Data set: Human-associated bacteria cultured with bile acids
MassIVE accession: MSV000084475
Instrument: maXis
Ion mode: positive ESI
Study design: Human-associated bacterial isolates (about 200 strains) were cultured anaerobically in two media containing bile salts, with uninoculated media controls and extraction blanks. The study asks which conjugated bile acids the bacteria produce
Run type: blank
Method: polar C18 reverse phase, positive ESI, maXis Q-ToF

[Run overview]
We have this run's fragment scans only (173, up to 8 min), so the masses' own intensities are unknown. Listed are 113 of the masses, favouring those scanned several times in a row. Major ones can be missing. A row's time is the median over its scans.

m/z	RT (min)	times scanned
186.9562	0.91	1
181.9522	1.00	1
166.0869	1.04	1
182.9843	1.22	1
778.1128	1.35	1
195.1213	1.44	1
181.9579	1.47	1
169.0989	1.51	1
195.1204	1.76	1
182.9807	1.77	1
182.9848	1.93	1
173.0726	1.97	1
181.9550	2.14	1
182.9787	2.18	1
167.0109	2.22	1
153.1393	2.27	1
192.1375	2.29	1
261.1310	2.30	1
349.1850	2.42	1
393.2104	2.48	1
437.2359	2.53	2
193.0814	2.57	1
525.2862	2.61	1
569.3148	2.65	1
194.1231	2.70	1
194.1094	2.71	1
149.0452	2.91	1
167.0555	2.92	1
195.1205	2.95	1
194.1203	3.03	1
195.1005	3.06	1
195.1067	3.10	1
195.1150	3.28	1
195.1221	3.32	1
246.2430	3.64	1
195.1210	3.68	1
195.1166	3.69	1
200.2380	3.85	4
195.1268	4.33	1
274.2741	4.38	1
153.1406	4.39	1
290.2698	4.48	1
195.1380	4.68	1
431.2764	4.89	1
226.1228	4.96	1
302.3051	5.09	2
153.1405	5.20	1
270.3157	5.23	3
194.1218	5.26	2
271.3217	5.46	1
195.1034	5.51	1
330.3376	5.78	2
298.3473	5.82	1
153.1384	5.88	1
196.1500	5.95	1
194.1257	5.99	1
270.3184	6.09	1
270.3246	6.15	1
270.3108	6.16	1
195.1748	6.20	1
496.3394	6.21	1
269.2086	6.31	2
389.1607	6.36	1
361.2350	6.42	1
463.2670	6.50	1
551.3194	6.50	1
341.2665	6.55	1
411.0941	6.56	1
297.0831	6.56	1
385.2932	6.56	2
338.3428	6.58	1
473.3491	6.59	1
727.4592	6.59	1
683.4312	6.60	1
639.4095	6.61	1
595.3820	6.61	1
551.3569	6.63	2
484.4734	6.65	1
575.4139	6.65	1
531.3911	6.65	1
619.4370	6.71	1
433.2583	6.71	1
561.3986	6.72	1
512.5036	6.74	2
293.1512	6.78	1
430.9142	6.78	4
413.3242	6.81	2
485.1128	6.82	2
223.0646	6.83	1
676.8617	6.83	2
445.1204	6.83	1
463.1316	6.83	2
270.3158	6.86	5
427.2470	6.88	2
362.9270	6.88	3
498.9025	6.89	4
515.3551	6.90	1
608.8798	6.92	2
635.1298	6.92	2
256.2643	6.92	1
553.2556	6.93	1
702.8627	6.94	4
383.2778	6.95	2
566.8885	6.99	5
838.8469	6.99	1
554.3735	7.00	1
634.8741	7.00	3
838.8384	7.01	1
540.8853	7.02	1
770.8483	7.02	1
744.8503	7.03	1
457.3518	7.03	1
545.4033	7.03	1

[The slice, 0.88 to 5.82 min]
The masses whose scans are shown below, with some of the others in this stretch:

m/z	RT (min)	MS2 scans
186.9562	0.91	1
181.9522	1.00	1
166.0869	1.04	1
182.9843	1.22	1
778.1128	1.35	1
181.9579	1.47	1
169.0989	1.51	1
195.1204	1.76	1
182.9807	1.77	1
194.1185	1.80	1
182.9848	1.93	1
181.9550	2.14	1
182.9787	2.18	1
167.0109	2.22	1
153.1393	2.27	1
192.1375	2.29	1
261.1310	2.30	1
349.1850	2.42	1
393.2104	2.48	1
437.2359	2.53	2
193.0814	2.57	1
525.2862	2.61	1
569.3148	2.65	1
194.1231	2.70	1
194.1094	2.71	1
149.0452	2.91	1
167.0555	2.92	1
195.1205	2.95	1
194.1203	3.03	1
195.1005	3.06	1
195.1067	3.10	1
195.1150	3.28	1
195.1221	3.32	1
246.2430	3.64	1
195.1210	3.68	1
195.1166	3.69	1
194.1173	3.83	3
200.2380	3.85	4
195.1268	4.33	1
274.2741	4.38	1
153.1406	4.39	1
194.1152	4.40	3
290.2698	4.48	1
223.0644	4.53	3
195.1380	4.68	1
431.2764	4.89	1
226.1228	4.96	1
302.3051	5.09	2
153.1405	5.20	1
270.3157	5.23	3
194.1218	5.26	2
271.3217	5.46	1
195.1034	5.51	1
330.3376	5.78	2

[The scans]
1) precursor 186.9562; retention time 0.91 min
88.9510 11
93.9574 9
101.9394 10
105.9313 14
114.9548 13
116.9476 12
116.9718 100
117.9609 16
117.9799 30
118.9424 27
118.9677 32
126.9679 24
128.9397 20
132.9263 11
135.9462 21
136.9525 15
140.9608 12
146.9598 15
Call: Reads as inorganic or metal-containing ion.

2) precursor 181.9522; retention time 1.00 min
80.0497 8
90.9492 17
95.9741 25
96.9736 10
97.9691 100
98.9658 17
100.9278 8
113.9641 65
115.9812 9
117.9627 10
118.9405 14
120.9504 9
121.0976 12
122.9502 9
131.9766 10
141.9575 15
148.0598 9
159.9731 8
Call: Reads as inorganic or metal-containing ion.

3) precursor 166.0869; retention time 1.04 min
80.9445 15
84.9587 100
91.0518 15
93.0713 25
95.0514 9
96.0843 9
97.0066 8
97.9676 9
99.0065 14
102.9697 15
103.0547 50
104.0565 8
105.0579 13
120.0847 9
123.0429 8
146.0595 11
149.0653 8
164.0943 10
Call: Tentative composition C9H12NO2+. Much of the strong signal is not assigned to this ion.

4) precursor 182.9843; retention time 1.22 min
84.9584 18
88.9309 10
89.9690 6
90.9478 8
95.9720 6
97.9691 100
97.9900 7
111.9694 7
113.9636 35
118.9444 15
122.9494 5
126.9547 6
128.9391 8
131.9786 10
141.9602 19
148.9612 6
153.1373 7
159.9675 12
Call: Reads as inorganic or metal-containing ion.

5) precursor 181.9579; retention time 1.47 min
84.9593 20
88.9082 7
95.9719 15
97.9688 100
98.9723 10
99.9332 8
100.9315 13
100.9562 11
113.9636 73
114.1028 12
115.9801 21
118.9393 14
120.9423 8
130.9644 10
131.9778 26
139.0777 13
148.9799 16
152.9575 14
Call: Reads as inorganic or metal-containing ion.

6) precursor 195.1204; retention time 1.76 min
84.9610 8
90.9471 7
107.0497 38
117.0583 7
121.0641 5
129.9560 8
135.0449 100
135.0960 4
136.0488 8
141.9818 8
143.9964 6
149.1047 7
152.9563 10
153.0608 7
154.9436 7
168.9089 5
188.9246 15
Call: Tentative composition C11H16NO2+. The selected precursor is its M+1 isotope peak.

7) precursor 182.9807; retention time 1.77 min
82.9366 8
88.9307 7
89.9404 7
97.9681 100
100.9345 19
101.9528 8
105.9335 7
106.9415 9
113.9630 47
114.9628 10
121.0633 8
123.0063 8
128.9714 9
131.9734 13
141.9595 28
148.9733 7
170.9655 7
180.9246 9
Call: Reads as inorganic or metal-containing ion.

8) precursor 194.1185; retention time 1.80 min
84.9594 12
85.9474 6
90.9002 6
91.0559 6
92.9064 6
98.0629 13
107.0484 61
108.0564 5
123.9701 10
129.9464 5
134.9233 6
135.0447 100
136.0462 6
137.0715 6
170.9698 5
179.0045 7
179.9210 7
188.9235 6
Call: Composition C11H16NO2+; not identified further. This scan alone may not settle the call.
Chance of each structure: (4-carboxyphenyl)methyl-trimethylazanium, C[N+](C)(C)Cc1ccc(C(=O)O)cc1 as [M]+, p=0.13; 2-phenyl-2-(trimethylazaniumyl)acetate, C[N+](C)(C)C(C(=O)[O-])c1ccccc1 as [M+H]+, p=0.03; C[N+](C)(C)CC(=O)c1ccc(O)cc1 as [M]+ (in silico), p=0.03; not listed, p=0.81
Peak formulas, by exact mass: m/z 135.0447 C8H7O2+ (C3H9N lost); m/z 107.0484 C7H7O+ (C4H9NO lost)

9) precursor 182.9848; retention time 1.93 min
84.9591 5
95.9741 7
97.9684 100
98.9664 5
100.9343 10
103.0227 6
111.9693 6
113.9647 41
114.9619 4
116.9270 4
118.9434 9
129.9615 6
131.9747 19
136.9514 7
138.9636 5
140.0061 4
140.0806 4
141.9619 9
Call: Reads as inorganic or metal-containing ion.

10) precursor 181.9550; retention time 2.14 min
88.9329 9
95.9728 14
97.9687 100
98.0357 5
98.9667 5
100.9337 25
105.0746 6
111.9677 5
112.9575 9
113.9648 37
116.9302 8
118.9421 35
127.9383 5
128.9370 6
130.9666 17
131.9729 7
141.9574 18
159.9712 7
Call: Reads as inorganic or metal-containing ion.

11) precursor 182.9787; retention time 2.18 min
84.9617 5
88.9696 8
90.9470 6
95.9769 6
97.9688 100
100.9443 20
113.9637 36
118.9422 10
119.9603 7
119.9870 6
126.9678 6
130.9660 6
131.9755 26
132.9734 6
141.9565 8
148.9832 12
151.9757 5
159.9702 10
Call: Reads as inorganic or metal-containing ion.

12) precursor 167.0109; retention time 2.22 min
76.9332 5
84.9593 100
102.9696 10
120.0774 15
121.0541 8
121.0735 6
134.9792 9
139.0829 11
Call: Reads as inorganic or metal-containing ion.

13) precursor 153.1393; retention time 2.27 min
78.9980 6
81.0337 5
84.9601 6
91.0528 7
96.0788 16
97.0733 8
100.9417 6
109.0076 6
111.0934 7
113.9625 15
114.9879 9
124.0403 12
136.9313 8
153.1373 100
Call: Composition C9H17N2+; not identified further. This scan alone may not settle the call.

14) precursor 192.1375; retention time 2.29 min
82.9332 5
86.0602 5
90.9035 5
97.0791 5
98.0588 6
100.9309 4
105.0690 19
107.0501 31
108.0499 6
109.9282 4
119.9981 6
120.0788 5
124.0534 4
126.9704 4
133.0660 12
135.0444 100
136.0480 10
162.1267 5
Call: Composition C12H18NO+; not identified further. This scan alone may not settle the call. Much of the strong signal is not assigned to this ion.

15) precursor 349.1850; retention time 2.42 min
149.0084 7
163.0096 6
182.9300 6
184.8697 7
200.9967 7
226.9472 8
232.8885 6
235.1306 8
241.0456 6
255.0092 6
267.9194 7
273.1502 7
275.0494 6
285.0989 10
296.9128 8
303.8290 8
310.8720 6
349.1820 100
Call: Tentative composition C18H23F2N4O+. This scan alone may not settle the call.

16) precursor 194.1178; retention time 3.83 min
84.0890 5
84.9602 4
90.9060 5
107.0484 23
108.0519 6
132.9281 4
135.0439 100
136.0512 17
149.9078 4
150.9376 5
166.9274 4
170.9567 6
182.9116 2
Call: Composition C11H16NO2+; not identified further. This scan alone may not settle the call.
Peak formulas, by exact mass: m/z 136.0512 C8H8O2+•; m/z 135.0439 C8H7O2+ (C3H9N lost); m/z 107.0484 C7H7O+ (C4H9NO lost)

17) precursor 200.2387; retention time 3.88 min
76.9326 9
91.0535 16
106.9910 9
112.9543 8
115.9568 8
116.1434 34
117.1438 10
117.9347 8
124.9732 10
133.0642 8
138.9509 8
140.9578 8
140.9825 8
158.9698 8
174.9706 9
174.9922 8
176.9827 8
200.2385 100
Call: Composition C13H30N+; not identified further. This scan alone may not settle the call.

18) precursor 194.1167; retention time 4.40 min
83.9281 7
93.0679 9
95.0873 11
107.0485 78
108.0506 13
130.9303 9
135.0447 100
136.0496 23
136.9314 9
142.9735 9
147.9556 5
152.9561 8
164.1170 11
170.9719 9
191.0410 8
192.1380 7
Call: Composition C11H16NO2+; not identified further. This scan alone may not settle the call.
Peak formulas, by exact mass: m/z 135.0447 C8H7O2+ (C3H9N lost); m/z 107.0485 C7H7O+ (C4H9NO lost)

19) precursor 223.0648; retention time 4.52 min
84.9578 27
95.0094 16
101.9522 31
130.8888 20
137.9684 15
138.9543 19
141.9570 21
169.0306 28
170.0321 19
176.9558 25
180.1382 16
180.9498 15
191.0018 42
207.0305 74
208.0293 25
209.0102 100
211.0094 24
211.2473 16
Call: Tentative composition C9H19S3+. This scan alone may not settle the call. Much of the strong signal is not assigned to this ion.

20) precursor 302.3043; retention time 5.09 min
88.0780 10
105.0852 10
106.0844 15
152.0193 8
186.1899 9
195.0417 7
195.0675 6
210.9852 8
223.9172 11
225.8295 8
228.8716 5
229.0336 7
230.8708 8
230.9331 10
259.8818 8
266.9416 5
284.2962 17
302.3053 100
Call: Tentative composition C18H40NO2+.

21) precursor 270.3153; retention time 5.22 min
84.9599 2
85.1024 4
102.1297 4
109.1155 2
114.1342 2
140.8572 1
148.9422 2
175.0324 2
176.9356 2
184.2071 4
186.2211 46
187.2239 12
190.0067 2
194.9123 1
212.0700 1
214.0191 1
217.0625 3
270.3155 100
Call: Composition C18H40N+; not identified further. This scan alone may not settle the call.
Peak formulas, by exact mass: m/z 270.3155 precursor; m/z 186.2211 C12H28N+ (C6H12 lost)

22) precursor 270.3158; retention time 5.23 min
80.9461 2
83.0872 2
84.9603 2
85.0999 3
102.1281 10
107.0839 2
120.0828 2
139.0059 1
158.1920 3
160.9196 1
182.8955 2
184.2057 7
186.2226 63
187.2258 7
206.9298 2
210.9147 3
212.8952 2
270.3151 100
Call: Composition C18H40N+; not identified further. Likely class: Organonitrogen compounds. This scan alone may not settle the call.
Peak formulas, by exact mass: m/z 270.3151 precursor; m/z 186.2226 C12H28N+ (C6H12 lost); m/z 184.2057 C12H26N+ (C6H14 lost); m/z 102.1281 C6H16N+ (C12H24 lost)

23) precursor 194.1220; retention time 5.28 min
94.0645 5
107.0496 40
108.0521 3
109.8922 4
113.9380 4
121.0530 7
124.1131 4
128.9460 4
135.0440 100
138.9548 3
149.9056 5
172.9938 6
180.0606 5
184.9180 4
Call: No confident match or formula.

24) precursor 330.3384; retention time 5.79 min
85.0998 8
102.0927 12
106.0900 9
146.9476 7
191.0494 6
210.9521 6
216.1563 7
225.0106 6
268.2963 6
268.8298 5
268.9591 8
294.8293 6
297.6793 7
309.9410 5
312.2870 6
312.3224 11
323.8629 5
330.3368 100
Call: Tentative composition C20H44NO2+. This scan alone may not settle the call.

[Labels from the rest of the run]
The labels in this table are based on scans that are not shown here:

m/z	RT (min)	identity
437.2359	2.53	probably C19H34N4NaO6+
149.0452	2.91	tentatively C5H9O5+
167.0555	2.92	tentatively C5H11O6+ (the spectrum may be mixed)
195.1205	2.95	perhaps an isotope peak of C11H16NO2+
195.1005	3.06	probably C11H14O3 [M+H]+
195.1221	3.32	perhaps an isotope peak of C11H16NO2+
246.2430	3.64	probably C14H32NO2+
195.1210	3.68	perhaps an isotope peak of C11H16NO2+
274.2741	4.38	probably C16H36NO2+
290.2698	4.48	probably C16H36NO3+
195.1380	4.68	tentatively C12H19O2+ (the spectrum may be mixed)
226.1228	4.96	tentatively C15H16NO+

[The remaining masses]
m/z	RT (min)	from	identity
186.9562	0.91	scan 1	probably an inorganic or metal-containing ion
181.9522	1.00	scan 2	probably an inorganic or metal-containing ion
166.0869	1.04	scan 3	tentatively C9H12NO2+ (the spectrum may be mixed)
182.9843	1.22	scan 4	probably an inorganic or metal-containing ion
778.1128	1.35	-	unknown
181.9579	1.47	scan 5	probably an inorganic or metal-containing ion
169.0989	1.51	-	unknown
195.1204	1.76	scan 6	perhaps an isotope peak of C11H16NO2+
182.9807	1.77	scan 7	probably an inorganic or metal-containing ion
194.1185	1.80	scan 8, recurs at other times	probably C11H16NO2+ (perhaps background, or a peak's tail)
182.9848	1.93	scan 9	probably an inorganic or metal-containing ion
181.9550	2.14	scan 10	probably an inorganic or metal-containing ion
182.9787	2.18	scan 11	probably an inorganic or metal-containing ion
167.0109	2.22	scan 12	probably an inorganic or metal-containing ion
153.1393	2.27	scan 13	probably C9H17N2+
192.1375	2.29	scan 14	probably C12H18NO+ (the spectrum may be mixed)
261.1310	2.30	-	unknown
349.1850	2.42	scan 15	tentatively C18H23F2N4O+
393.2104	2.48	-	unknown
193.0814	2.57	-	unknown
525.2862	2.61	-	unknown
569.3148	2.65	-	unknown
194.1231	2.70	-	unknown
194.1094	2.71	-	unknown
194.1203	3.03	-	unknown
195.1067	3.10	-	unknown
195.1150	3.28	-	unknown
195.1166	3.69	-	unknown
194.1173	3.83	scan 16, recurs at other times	probably C11H16NO2+ (perhaps background, or a peak's tail)
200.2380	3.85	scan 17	probably C13H30N+
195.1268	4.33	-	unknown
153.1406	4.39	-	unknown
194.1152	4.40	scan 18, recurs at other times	probably C11H16NO2+ (perhaps background, or a peak's tail)
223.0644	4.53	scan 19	tentatively C9H19S3+ (the spectrum may be mixed)
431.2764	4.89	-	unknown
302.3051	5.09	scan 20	tentatively C18H40NO2+
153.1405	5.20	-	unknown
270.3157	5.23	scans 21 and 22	probably C18H40N+
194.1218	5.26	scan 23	unknown
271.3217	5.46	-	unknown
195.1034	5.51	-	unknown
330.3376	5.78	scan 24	tentatively C20H44NO2+